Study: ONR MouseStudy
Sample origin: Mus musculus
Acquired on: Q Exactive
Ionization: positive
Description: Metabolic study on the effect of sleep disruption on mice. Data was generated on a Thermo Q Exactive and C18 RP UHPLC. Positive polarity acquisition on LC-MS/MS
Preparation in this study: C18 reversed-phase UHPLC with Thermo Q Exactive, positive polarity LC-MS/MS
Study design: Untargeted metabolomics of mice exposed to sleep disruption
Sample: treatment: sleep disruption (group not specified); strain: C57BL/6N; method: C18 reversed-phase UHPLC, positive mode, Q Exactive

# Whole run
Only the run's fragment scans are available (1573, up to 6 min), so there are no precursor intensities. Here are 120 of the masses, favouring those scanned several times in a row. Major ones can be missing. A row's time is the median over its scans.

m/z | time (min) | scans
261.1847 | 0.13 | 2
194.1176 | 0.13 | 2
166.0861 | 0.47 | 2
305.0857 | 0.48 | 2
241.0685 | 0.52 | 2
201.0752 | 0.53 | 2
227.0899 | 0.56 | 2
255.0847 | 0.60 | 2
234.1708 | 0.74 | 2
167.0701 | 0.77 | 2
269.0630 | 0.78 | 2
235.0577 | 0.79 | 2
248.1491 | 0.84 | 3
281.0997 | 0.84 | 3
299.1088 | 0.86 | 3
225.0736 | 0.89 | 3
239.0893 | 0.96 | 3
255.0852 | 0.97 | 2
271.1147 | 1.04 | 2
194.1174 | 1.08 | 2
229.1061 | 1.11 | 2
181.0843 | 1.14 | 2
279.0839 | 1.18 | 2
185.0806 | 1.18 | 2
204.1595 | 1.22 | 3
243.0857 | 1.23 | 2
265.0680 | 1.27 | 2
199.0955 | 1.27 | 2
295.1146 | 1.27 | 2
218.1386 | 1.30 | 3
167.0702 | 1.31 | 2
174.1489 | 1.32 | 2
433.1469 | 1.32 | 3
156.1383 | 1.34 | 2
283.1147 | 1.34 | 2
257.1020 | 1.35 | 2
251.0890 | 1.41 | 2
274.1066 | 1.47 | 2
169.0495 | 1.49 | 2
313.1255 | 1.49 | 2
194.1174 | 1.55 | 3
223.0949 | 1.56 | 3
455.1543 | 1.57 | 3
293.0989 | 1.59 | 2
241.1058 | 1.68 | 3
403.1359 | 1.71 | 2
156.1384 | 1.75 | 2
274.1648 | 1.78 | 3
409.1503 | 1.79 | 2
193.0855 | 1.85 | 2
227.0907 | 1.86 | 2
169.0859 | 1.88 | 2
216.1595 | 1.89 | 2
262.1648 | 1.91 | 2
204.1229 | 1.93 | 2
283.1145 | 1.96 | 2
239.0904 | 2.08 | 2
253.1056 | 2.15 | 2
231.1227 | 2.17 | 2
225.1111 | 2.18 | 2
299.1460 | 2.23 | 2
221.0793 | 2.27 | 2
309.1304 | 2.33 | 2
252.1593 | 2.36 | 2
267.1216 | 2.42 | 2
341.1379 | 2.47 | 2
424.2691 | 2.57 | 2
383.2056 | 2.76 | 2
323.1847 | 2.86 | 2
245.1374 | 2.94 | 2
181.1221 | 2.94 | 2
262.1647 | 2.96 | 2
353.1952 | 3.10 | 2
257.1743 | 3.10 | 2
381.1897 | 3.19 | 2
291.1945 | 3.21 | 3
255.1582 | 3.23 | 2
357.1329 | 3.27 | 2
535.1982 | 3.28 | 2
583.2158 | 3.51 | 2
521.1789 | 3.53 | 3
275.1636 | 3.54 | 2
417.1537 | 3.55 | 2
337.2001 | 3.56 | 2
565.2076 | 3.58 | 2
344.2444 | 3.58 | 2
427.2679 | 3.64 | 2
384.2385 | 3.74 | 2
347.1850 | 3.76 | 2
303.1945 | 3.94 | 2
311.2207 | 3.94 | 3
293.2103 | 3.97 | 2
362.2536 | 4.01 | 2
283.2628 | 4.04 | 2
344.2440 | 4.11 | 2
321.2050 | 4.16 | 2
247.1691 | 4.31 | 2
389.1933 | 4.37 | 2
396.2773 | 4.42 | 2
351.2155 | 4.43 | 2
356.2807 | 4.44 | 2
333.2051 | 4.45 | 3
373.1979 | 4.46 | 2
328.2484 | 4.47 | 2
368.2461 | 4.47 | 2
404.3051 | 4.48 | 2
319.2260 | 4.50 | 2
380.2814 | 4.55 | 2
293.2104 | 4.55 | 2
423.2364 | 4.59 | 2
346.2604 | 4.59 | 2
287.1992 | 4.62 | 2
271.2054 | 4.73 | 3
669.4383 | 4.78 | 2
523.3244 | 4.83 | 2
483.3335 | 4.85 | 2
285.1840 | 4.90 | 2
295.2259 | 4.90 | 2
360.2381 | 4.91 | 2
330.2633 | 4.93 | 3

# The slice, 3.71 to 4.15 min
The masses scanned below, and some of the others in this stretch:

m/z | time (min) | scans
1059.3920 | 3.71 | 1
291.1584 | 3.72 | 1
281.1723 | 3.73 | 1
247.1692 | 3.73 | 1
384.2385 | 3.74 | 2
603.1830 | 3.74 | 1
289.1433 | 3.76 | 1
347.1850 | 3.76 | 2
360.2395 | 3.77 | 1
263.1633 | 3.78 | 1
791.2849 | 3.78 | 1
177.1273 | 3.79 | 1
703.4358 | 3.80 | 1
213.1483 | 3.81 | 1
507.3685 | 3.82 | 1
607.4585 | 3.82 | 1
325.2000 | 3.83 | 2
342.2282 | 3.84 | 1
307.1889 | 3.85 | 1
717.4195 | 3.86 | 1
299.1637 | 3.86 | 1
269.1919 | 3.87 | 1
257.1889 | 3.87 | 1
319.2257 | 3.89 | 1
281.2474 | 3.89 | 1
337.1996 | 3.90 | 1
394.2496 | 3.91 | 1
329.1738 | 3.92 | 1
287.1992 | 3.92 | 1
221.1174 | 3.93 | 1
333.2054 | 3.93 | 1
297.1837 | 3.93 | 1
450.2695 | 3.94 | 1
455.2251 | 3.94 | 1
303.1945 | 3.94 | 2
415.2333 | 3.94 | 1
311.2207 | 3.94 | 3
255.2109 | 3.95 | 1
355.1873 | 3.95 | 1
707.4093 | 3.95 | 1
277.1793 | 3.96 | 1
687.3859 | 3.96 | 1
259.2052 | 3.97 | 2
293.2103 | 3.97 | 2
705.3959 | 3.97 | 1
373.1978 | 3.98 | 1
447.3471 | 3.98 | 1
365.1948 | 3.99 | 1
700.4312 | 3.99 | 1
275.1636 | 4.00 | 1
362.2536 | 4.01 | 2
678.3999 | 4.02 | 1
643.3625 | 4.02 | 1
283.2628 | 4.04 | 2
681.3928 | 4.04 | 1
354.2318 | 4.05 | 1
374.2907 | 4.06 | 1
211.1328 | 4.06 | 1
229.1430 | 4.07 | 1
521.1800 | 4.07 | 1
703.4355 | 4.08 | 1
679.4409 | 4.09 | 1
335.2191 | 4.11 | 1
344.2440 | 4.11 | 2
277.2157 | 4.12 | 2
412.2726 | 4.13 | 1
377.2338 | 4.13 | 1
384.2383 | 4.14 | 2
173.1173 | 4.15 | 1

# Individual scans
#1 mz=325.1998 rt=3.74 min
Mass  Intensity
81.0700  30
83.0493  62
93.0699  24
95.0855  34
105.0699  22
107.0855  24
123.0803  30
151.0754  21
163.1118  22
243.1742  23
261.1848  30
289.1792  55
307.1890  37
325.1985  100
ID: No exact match. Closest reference: FA 18:2;O3 ([M+H-2H2O]+ 293.2111), shifted by +31.9898 (+O2). That gives C18H29O5+. The link is tentative.
Annotated peaks: 325.1985 = C18H29O5+ precursor; 307.1890 = C18H27O4+ (H2O lost); 289.1792 = C18H25O3+ (2 H2O lost); 261.1848 = C17H25O2+ (CH2O2 + H2O lost); 163.1118 = C11H15O+ (C7H14O4 lost); 151.0754 = C9H11O2+ (C9H18O3 lost); 123.0803 = C8H11O+; 107.0855 = C8H11+; 105.0699 = C8H9+; 95.0855 = C7H11+; 93.0699 = C7H9+; 81.0700 = C6H9+

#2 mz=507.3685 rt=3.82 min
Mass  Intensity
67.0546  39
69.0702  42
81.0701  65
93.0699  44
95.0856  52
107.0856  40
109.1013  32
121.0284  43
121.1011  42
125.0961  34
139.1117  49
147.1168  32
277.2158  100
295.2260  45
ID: Likely formula C30H50O6 ([M+H]+, ion C30H51O6+). Confidence 0.71.
Annotated peaks: 295.2260 = C18H31O3+; 277.2158 = C18H29O2+; 147.1168 = C11H15+; 139.1117 = C9H15O+; 125.0961 = C8H13O+; 121.0284 = C7H5O2+; 109.1013 = C8H13+; 107.0856 = C8H11+; 95.0856 = C7H11+; 93.0699 = C7H9+; 81.0701 = C6H9+; 69.0702 = C5H9+; 67.0546 = C5H7+

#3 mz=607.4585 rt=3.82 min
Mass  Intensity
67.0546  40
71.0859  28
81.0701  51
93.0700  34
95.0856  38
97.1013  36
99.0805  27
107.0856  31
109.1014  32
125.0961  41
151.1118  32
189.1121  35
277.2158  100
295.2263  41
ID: Small ions: 109.1014 C8H13+, 107.0856 C8H11+, 97.1013 C7H13+, 95.0856 C7H11+, 93.0700 C7H9+, 81.0701 C6H9+, 71.0859 C5H11+, 67.0546 C5H7+. Candidate ion formulas, none certain: C36H63O7+ 0.36. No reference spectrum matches. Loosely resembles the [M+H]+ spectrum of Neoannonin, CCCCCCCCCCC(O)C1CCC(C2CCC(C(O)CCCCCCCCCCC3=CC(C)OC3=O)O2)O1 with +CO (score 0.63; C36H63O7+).

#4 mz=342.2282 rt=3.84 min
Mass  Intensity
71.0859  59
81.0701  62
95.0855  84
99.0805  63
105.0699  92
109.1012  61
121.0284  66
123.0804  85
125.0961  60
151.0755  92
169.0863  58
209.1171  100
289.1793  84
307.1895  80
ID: Likely formula C18H28O5 ([M+NH4]+, ion C18H32NO5+). Confidence 0.94.
Annotated peaks: 307.1895 = C18H27O4+ (H2O + NH3 lost); 289.1793 = C18H25O3+ (2 H2O + NH3 lost); 209.1171 = C12H17O3+ (C6H15NO2 lost); 169.0863 = C9H13O3+ (C9H19NO2 lost); 151.0755 = C9H11O2+ (C9H21NO3 lost); 125.0961 = C8H13O+; 123.0804 = C8H11O+; 121.0284 = C7H5O2+; 109.1012 = C8H13+; 105.0699 = C8H9+; 99.0805 = C6H11O+; 95.0855 = C7H11+; 81.0701 = C6H9+; 71.0859 = C5H11+

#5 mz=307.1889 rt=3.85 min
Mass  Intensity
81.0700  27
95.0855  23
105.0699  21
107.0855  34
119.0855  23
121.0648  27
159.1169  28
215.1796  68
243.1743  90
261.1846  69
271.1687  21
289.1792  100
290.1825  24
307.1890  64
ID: Appears at about the same time as scan 4, and the two masses fit one molecule, C18H28O5, as [M+NH4]+ there and [M+H-H2O]+ here. That would make the ion C18H27O4+.
Annotated peaks: 307.1890 = C18H27O4+ precursor; 289.1792 = C18H25O3+ (H2O lost); 271.1687 = C18H23O2+ (2 H2O lost); 261.1846 = C17H25O2+ (CH2O2 lost); 243.1743 = C17H23O+ (CH2O2 + H2O lost); 215.1796 = C16H23+ (C2H4O4 lost); 159.1169 = C12H15+ (C6H12O4 lost); 121.0648 = C8H9O+ (C10H18O3 lost); 119.0855 = C9H11+ (C9H16O4 lost); 107.0855 = C8H11+; 105.0699 = C8H9+; 95.0855 = C7H11+; 81.0700 = C6H9+

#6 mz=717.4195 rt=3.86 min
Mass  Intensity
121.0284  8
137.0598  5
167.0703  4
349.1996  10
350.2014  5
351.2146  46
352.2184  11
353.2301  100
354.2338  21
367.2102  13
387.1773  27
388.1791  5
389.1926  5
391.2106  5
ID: Best ion formula, uncertain: C40H61O11+. Confidence 0.58.
Annotated peaks: 391.2106 = C22H31O6+; 389.1926 = C29H25O+; 367.2102 = C20H31O6+; 353.2301 = C20H33O5+; 351.2146 = C20H31O5+; 349.1996 = C20H29O5+; 167.0703 = C9H11O3+; 137.0598 = C8H9O2+; 121.0284 = C7H5O2+

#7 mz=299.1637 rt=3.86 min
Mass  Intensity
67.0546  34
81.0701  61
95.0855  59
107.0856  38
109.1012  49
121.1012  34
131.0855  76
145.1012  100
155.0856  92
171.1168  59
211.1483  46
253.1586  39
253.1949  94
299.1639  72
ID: Ion formula C19H23O3+; adduct and structure open. Confidence 1.00.
Possible structures for C19H22O3 [M+H]+ (probability): CC(=O)c1ccc2c(c1)C1C(=O)OCC3(C)CCCC2(C)C13 0.07; CC(C)c1ccc2c(c1)C(=O)CC1C3(C)CCCC21OC3=O 0.04; something else 0.89
Annotated peaks: 299.1639 = C19H23O3+ precursor; 253.1586 = C18H21O+ (CH2O2 lost); 211.1483 = C16H19+ (C3H4O3 lost); 171.1168 = C13H15+ (C6H8O3 lost); 155.0856 = C12H11+ (C7H12O3 lost); 145.1012 = C11H13+ (C8H10O3 lost); 131.0855 = C10H11+ (C9H12O3 lost); 109.1012 = C8H13+ (C11H10O3 lost); 107.0856 = C8H11+ (C11H12O3 lost); 95.0855 = C7H11+; 81.0701 = C6H9+; 67.0546 = C5H7+

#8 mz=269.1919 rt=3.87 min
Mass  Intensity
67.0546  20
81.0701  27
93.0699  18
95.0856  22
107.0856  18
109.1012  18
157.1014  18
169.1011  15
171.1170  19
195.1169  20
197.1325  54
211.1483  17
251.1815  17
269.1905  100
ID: Ion formula C19H25O+; adduct and structure open. Confidence 1.00.
Annotated peaks: 269.1905 = C19H25O+ precursor; 251.1815 = C19H23+ (H2O lost); 211.1483 = C16H19+ (C3H6O lost); 197.1325 = C15H17+ (C4H8O lost); 195.1169 = C15H15+ (C4H10O lost); 171.1170 = C13H15+ (C6H10O lost); 169.1011 = C13H13+ (C6H12O lost); 157.1014 = C12H13+ (C7H12O lost); 109.1012 = C8H13+ (C11H12O lost); 107.0856 = C8H11+ (C11H14O lost); 95.0856 = C7H11+ (C12H14O lost); 93.0699 = C7H9+ (C12H16O lost); 81.0701 = C6H9+ (C13H16O lost); 67.0546 = C5H7+

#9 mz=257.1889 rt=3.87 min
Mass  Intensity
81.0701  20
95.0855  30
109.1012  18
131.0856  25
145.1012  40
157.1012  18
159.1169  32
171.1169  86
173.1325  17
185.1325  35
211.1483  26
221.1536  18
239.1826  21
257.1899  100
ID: Ion formula C18H25O+; adduct and structure open. Confidence 1.00.
Annotated peaks: 257.1899 = C18H25O+ precursor; 211.1483 = C16H19+ (C2H6O lost); 185.1325 = C14H17+ (C4H8O lost); 173.1325 = C13H17+ (C5H8O lost); 171.1169 = C13H15+ (C5H10O lost); 159.1169 = C12H15+ (C6H10O lost); 157.1012 = C12H13+ (C6H12O lost); 145.1012 = C11H13+ (C7H12O lost); 131.0856 = C10H11+ (C8H14O lost); 109.1012 = C8H13+ (C10H12O lost); 95.0855 = C7H11+ (C11H14O lost); 81.0701 = C6H9+ (C12H16O lost)

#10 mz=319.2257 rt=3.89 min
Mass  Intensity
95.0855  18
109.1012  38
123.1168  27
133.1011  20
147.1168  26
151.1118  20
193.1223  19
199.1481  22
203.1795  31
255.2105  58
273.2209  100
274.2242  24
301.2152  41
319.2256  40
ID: Ion formula C20H31O3+; adduct and structure open. Confidence 1.00.
Annotated peaks: 319.2256 = C20H31O3+ precursor; 301.2152 = C20H29O2+ (H2O lost); 273.2209 = C19H29O+ (CH2O2 lost); 255.2105 = C19H27+ (CH2O2 + H2O lost); 203.1795 = C15H23+ (C5H8O3 lost); 199.1481 = C15H19+ (C5H12O3 lost); 193.1223 = C12H17O2+ (C8H14O lost); 151.1118 = C10H15O+ (C10H16O2 lost); 147.1168 = C11H15+ (C9H16O3 lost); 123.1168 = C9H15+ (C11H16O3 lost); 109.1012 = C8H13+; 95.0855 = C7H11+

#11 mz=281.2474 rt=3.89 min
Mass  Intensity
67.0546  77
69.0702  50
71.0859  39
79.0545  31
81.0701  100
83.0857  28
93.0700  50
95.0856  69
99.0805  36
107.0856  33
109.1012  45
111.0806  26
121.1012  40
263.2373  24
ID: Level 3: C18H32O2 | [M+H]+ | FA 18:2 or isomer. Ambiguous: Chaulmoogric Acid fits too.
Annotated peaks: 111.0806 = C7H11O+ (C11H22O lost); 109.1012 = C8H13+ (C10H20O2 lost); 107.0856 = C8H11+ (C10H22O2 lost); 99.0805 = C6H11O+ (C12H22O lost); 95.0856 = C7H11+ (C11H22O2 lost); 93.0700 = C7H9+ (C11H24O2 lost); 83.0857 = C6H11+ (C12H22O2 lost); 81.0701 = C6H9+; 79.0545 = C6H7+; 71.0859 = C5H11+; 69.0702 = C5H9+; 67.0546 = C5H7+

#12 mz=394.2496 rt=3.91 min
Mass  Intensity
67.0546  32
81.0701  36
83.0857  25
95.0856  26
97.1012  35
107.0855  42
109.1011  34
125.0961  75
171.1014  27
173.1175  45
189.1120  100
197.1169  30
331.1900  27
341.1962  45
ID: Small ions: 109.1011 C8H13+, 107.0855 C8H11+, 97.1012 C7H13+, 95.0856 C7H11+, 83.0857 C6H11+, 81.0701 C6H9+, 67.0546 C5H7+. No confident formula. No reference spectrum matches.

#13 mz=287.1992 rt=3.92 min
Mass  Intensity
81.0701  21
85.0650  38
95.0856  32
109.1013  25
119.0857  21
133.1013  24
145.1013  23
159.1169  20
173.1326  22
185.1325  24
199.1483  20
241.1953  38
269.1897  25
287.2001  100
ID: Ion formula C19H27O2+; adduct and structure open. Confidence 1.00.
Annotated peaks: 287.2001 = C19H27O2+ precursor; 269.1897 = C19H25O+ (H2O lost); 241.1953 = C18H25+ (CH2O2 lost); 199.1483 = C15H19+ (C4H8O2 lost); 185.1325 = C14H17+ (C5H10O2 lost); 173.1326 = C13H17+ (C6H10O2 lost); 159.1169 = C12H15+ (C7H12O2 lost); 145.1013 = C11H13+ (C8H14O2 lost); 119.0857 = C9H11+ (C10H16O2 lost); 109.1013 = C8H13+ (C11H14O2 lost); 95.0856 = C7H11+ (C12H16O2 lost); 85.0650 = C5H9O+; 81.0701 = C6H9+

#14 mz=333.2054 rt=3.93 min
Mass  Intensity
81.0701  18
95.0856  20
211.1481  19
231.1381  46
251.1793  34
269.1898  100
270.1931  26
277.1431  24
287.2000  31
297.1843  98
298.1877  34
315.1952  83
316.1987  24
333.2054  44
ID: Ion formula C20H29O4+; adduct and structure open. Confidence 1.00.
Annotated peaks: 333.2054 = C20H29O4+ precursor; 315.1952 = C20H27O3+ (H2O lost); 297.1843 = C20H25O2+ (2 H2O lost); 287.2000 = C19H27O2+ (CH2O2 lost); 277.1431 = C16H21O4+ (C4H8 lost); 269.1898 = C19H25O+ (CH2O2 + H2O lost); 251.1793 = C19H23+; 231.1381 = C15H19O2+ (C5H10O2 lost); 211.1481 = C16H19+ (C4H10O4 lost); 95.0856 = C7H11+; 81.0701 = C6H9+

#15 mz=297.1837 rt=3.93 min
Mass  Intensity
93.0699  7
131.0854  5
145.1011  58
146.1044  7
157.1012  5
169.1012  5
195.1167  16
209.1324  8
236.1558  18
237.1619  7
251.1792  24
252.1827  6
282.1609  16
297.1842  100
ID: Ion formula C20H25O2+; adduct and structure open. Confidence 1.00.
Annotated peaks: 297.1842 = C20H25O2+ precursor; 251.1792 = C19H23+ (CH2O2 lost); 209.1324 = C16H17+ (C4H8O2 lost); 195.1167 = C15H15+ (C5H10O2 lost); 169.1012 = C13H13+ (C7H12O2 lost); 157.1012 = C12H13+ (C8H12O2 lost); 145.1011 = C11H13+ (C9H12O2 lost); 131.0854 = C10H11+ (C10H14O2 lost); 93.0699 = C7H9+

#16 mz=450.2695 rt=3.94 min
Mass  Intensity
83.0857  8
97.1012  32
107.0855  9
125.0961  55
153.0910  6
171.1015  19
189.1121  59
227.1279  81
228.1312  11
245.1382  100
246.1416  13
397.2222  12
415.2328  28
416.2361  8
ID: Best ion formula, uncertain: C21H40NO9+.
Annotated peaks: 415.2328 = C21H35O8+ (H2O + NH3 lost); 397.2222 = C21H33O7+ (2 H2O + NH3 lost); 245.1382 = C12H21O5+; 227.1279 = C12H19O4+; 189.1121 = C9H17O4+; 171.1015 = C9H15O3+; 153.0910 = C9H13O2+; 125.0961 = C8H13O+; 107.0855 = C8H11+; 97.1012 = C7H13+; 83.0857 = C6H11+

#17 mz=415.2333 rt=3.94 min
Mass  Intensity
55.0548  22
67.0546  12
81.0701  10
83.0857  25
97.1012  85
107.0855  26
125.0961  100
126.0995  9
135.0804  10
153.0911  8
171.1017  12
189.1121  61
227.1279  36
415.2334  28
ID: Ion formula C21H35O8+; adduct and structure open. Confidence 0.94.
Annotated peaks: 415.2334 = C21H35O8+ precursor; 227.1279 = C12H19O4+ (C9H16O4 lost); 189.1121 = C9H17O4+; 171.1017 = C9H15O3+; 153.0911 = C9H13O2+; 135.0804 = C9H11O+; 125.0961 = C8H13O+; 107.0855 = C8H11+; 97.1012 = C7H13+; 83.0857 = C6H11+; 81.0701 = C6H9+; 67.0546 = C5H7+; 55.0548 = C4H7+

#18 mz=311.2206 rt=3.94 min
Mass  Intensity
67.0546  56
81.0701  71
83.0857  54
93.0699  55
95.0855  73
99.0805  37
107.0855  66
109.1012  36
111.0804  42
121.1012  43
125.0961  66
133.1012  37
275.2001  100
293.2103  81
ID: Ion formula C18H31O4+; adduct and structure open. Confidence 1.00.
Annotated peaks: 293.2103 = C18H29O3+ (H2O lost); 275.2001 = C18H27O2+ (2 H2O lost); 125.0961 = C8H13O+ (C10H18O3 lost); 111.0804 = C7H11O+; 109.1012 = C8H13+; 107.0855 = C8H11+; 99.0805 = C6H11O+; 95.0855 = C7H11+; 93.0699 = C7H9+; 83.0857 = C6H11+; 81.0701 = C6H9+; 67.0546 = C5H7+

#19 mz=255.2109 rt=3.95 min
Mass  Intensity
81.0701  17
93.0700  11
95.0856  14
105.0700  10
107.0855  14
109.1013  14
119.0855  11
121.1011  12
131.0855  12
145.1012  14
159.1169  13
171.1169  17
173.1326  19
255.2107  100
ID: Best ion formula, uncertain: C19H27+. Confidence 0.76.
Annotated peaks: 255.2107 = C19H27+ precursor; 173.1326 = C13H17+ (C6H10 lost); 171.1169 = C13H15+ (C6H12 lost); 159.1169 = C12H15+ (C7H12 lost); 145.1012 = C11H13+ (C8H14 lost); 131.0855 = C10H11+ (C9H16 lost); 119.0855 = C9H11+ (C10H16 lost); 109.1013 = C8H13+ (C11H14 lost); 107.0855 = C8H11+ (C11H16 lost); 105.0700 = C8H9+ (C11H18 lost); 95.0856 = C7H11+ (C12H16 lost); 93.0700 = C7H9+ (C12H18 lost); 81.0701 = C6H9+ (C13H18 lost)

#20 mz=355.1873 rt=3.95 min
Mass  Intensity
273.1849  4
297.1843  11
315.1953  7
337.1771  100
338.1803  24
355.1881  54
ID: Likely formula C20H28O4 ([M+Na]+, ion C20H28NaO4+). Confidence 0.95.
Annotated peaks: 355.1881 = C20H28NaO4+ precursor; 337.1771 = C20H26NaO3+ (H2O lost); 273.1849 = C18H25O2+ (C2H3NaO2 lost)

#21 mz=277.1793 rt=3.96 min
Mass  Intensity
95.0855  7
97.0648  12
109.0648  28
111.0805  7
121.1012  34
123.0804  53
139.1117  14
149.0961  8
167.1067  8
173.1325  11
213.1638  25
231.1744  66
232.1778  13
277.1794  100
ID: Ion formula C17H25O3+; adduct and structure open. Confidence 1.00.
Annotated peaks: 277.1794 = C17H25O3+ precursor; 231.1744 = C16H23O+ (CH2O2 lost); 213.1638 = C16H21+ (CH2O2 + H2O lost); 173.1325 = C13H17+ (C4H8O3 lost); 167.1067 = C10H15O2+ (C7H10O lost); 149.0961 = C10H13O+ (C7H12O2 lost); 139.1117 = C9H15O+ (C8H10O2 lost); 123.0804 = C8H11O+ (C9H14O2 lost); 111.0805 = C7H11O+ (C10H14O2 lost); 109.0648 = C7H9O+ (C10H16O2 lost); 97.0648 = C6H9O+ (C11H16O2 lost); 95.0855 = C7H11+ (C10H14O3 lost)

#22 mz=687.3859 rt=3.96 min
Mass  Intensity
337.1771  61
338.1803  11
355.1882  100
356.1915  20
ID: Appears at about the same time as scan 20, and the two masses fit one molecule, C20H28O4, as [M+Na]+ there and [2M+Na]+ here. That would make the ion C40H56NaO8+.

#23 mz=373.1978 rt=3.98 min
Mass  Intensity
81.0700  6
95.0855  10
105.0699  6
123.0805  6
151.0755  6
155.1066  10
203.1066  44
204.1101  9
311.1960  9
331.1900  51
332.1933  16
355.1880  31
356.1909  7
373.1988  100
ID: Likely formula C20H30O5 ([M+Na]+, ion C20H30NaO5+). Confidence 0.96.
Annotated peaks: 373.1988 = C20H30NaO5+ precursor; 355.1880 = C20H28NaO4+ (H2O lost); 311.1960 = C19H28NaO2+ (CH2O3 lost); 203.1066 = C13H15O2+ (C7H15NaO3 lost); 155.1066 = C9H15O2+; 151.0755 = C9H11O2+; 123.0805 = C8H11O+; 105.0699 = C8H9+; 95.0855 = C7H11+; 81.0700 = C6H9+

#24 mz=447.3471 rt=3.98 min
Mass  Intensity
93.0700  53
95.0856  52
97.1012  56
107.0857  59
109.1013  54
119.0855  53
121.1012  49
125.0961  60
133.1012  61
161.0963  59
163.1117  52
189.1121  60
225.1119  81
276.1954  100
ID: Best ion formula, uncertain: C28H47O4+. Another ion of the same compound would help confirm this. Confidence 0.64.
Annotated peaks: 225.1119 = C12H17O4+; 189.1121 = C9H17O4+; 163.1117 = C11H15O+; 161.0963 = C11H13O+; 125.0961 = C8H13O+; 119.0855 = C9H11+; 109.1013 = C8H13+; 107.0857 = C8H11+; 97.1012 = C7H13+; 95.0856 = C7H11+; 93.0700 = C7H9+

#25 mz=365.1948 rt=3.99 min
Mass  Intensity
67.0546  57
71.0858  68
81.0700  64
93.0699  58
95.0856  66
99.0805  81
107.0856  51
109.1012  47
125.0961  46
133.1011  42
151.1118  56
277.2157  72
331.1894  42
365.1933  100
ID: Likely formula C20H28O6 ([M+H]+, ion C20H29O6+). Confidence 0.72.
Annotated peaks: 365.1933 = C20H29O6+ precursor; 277.2157 = C18H29O2+ (C2O4 lost); 151.1118 = C10H15O+; 125.0961 = C8H13O+; 109.1012 = C8H13+; 107.0856 = C8H11+; 99.0805 = C6H11O+; 95.0856 = C7H11+; 93.0699 = C7H9+; 81.0700 = C6H9+; 71.0858 = C5H11+; 67.0546 = C5H7+

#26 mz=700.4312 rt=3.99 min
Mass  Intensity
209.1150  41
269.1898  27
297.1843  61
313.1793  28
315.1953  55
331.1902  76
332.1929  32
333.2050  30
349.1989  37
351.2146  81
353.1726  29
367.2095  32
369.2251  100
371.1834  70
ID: No confident formula. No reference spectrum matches.

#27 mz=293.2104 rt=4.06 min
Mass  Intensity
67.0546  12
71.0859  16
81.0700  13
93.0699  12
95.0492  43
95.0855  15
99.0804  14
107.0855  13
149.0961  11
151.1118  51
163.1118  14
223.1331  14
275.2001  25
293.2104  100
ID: Ion formula C18H29O3+; adduct and structure open. Confidence 1.00.
Annotated peaks: 293.2104 = C18H29O3+ precursor; 275.2001 = C18H27O2+ (H2O lost); 223.1331 = C13H19O3+ (C5H10 lost); 163.1118 = C11H15O+ (C7H14O2 lost); 151.1118 = C10H15O+ (C8H14O2 lost); 149.0961 = C10H13O+ (C8H16O2 lost); 107.0855 = C8H11+ (C10H18O3 lost); 99.0804 = C6H11O+ (C12H18O2 lost); 95.0855 = C7H11+ (C11H18O3 lost); 95.0492 = C6H7O+ (C12H22O2 lost); 93.0699 = C7H9+; 81.0700 = C6H9+; 71.0859 = C5H11+; 67.0546 = C5H7+

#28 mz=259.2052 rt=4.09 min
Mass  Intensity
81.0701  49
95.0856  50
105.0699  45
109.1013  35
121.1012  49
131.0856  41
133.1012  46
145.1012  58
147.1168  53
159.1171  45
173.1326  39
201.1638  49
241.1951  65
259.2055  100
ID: Ion formula C18H27O+; adduct and structure open. Confidence 1.00.
Annotated peaks: 259.2055 = C18H27O+ precursor; 241.1951 = C18H25+ (H2O lost); 201.1638 = C15H21+ (C3H6O lost); 173.1326 = C13H17+ (C5H10O lost); 159.1171 = C12H15+ (C6H12O lost); 147.1168 = C11H15+ (C7H12O lost); 145.1012 = C11H13+ (C7H14O lost); 131.0856 = C10H11+ (C8H16O lost); 109.1013 = C8H13+ (C10H14O lost); 105.0699 = C8H9+ (C10H18O lost); 95.0856 = C7H11+ (C11H16O lost); 81.0701 = C6H9+ (C12H18O lost)

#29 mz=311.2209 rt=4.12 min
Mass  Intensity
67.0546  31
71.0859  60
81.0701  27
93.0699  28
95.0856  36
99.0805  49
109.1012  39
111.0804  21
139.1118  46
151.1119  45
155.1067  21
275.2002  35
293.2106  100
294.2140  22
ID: Ion formula C18H31O4+; adduct and structure open. Confidence 1.00.
Annotated peaks: 293.2106 = C18H29O3+ (H2O lost); 275.2002 = C18H27O2+ (2 H2O lost); 155.1067 = C9H15O2+ (C9H16O2 lost); 151.1119 = C10H15O+ (C8H16O3 lost); 139.1118 = C9H15O+ (C9H16O3 lost); 111.0804 = C7H11O+; 109.1012 = C8H13+; 99.0805 = C6H11O+; 95.0856 = C7H11+; 93.0699 = C7H9+; 81.0701 = C6H9+; 71.0859 = C5H11+; 67.0546 = C5H7+

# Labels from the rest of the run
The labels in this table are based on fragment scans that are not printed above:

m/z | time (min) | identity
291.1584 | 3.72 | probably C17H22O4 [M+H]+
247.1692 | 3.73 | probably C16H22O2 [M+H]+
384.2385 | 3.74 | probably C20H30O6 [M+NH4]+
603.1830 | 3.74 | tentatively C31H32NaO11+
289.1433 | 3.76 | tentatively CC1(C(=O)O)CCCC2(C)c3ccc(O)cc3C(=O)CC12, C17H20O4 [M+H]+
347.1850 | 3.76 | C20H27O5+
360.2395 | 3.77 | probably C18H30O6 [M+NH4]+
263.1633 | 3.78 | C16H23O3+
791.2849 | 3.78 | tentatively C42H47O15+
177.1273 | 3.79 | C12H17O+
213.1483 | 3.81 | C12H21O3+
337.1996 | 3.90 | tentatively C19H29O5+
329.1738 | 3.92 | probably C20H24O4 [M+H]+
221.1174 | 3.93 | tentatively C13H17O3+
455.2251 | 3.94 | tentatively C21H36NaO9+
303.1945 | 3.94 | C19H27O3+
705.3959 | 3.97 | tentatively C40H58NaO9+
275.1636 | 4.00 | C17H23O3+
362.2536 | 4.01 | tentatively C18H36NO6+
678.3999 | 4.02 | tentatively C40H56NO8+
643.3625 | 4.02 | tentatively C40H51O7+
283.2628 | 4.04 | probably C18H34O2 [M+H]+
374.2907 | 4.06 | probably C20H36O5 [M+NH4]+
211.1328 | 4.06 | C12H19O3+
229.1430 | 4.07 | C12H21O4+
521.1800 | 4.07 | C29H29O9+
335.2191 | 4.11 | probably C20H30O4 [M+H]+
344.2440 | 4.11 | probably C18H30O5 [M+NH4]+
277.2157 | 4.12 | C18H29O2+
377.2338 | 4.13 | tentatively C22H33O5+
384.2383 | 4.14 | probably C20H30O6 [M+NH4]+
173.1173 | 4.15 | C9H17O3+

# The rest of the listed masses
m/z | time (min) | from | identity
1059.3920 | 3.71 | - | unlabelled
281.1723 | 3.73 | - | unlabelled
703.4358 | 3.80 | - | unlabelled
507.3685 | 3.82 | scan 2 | probably C30H50O6 [M+H]+
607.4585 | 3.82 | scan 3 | unlabelled
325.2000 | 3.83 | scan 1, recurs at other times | C18H29O5+ (perhaps background, or a peak's tail)
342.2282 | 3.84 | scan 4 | probably C18H28O5 [M+NH4]+
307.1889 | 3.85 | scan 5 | C18H27O4+
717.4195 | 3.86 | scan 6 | tentatively C40H61O11+
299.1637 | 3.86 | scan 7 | C19H23O3+
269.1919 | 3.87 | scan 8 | C19H25O+
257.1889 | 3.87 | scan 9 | C18H25O+
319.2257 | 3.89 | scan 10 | C20H31O3+
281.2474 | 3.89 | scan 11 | tentatively FA 18:2 or an isomer, C18H32O2 [M+H]+
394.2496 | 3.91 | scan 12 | unlabelled
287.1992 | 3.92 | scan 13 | C19H27O2+
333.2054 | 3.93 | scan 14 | C20H29O4+
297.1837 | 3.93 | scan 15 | C20H25O2+
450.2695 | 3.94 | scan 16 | tentatively C21H40NO9+
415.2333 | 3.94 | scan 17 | C21H35O8+
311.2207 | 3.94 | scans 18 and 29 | C18H31O4+
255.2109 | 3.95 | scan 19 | tentatively C19H27+
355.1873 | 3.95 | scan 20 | probably C20H28O4 [M+Na]+
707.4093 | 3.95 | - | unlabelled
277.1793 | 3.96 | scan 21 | C17H25O3+
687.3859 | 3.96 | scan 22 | C40H56NaO8+
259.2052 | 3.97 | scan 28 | C18H27O+
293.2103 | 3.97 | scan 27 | C18H29O3+
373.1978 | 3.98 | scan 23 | probably C20H30O5 [M+Na]+
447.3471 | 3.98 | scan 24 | tentatively C28H47O4+
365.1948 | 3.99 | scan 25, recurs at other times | probably C20H28O6 [M+H]+ (perhaps background, or a peak's tail)
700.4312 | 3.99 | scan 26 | unlabelled
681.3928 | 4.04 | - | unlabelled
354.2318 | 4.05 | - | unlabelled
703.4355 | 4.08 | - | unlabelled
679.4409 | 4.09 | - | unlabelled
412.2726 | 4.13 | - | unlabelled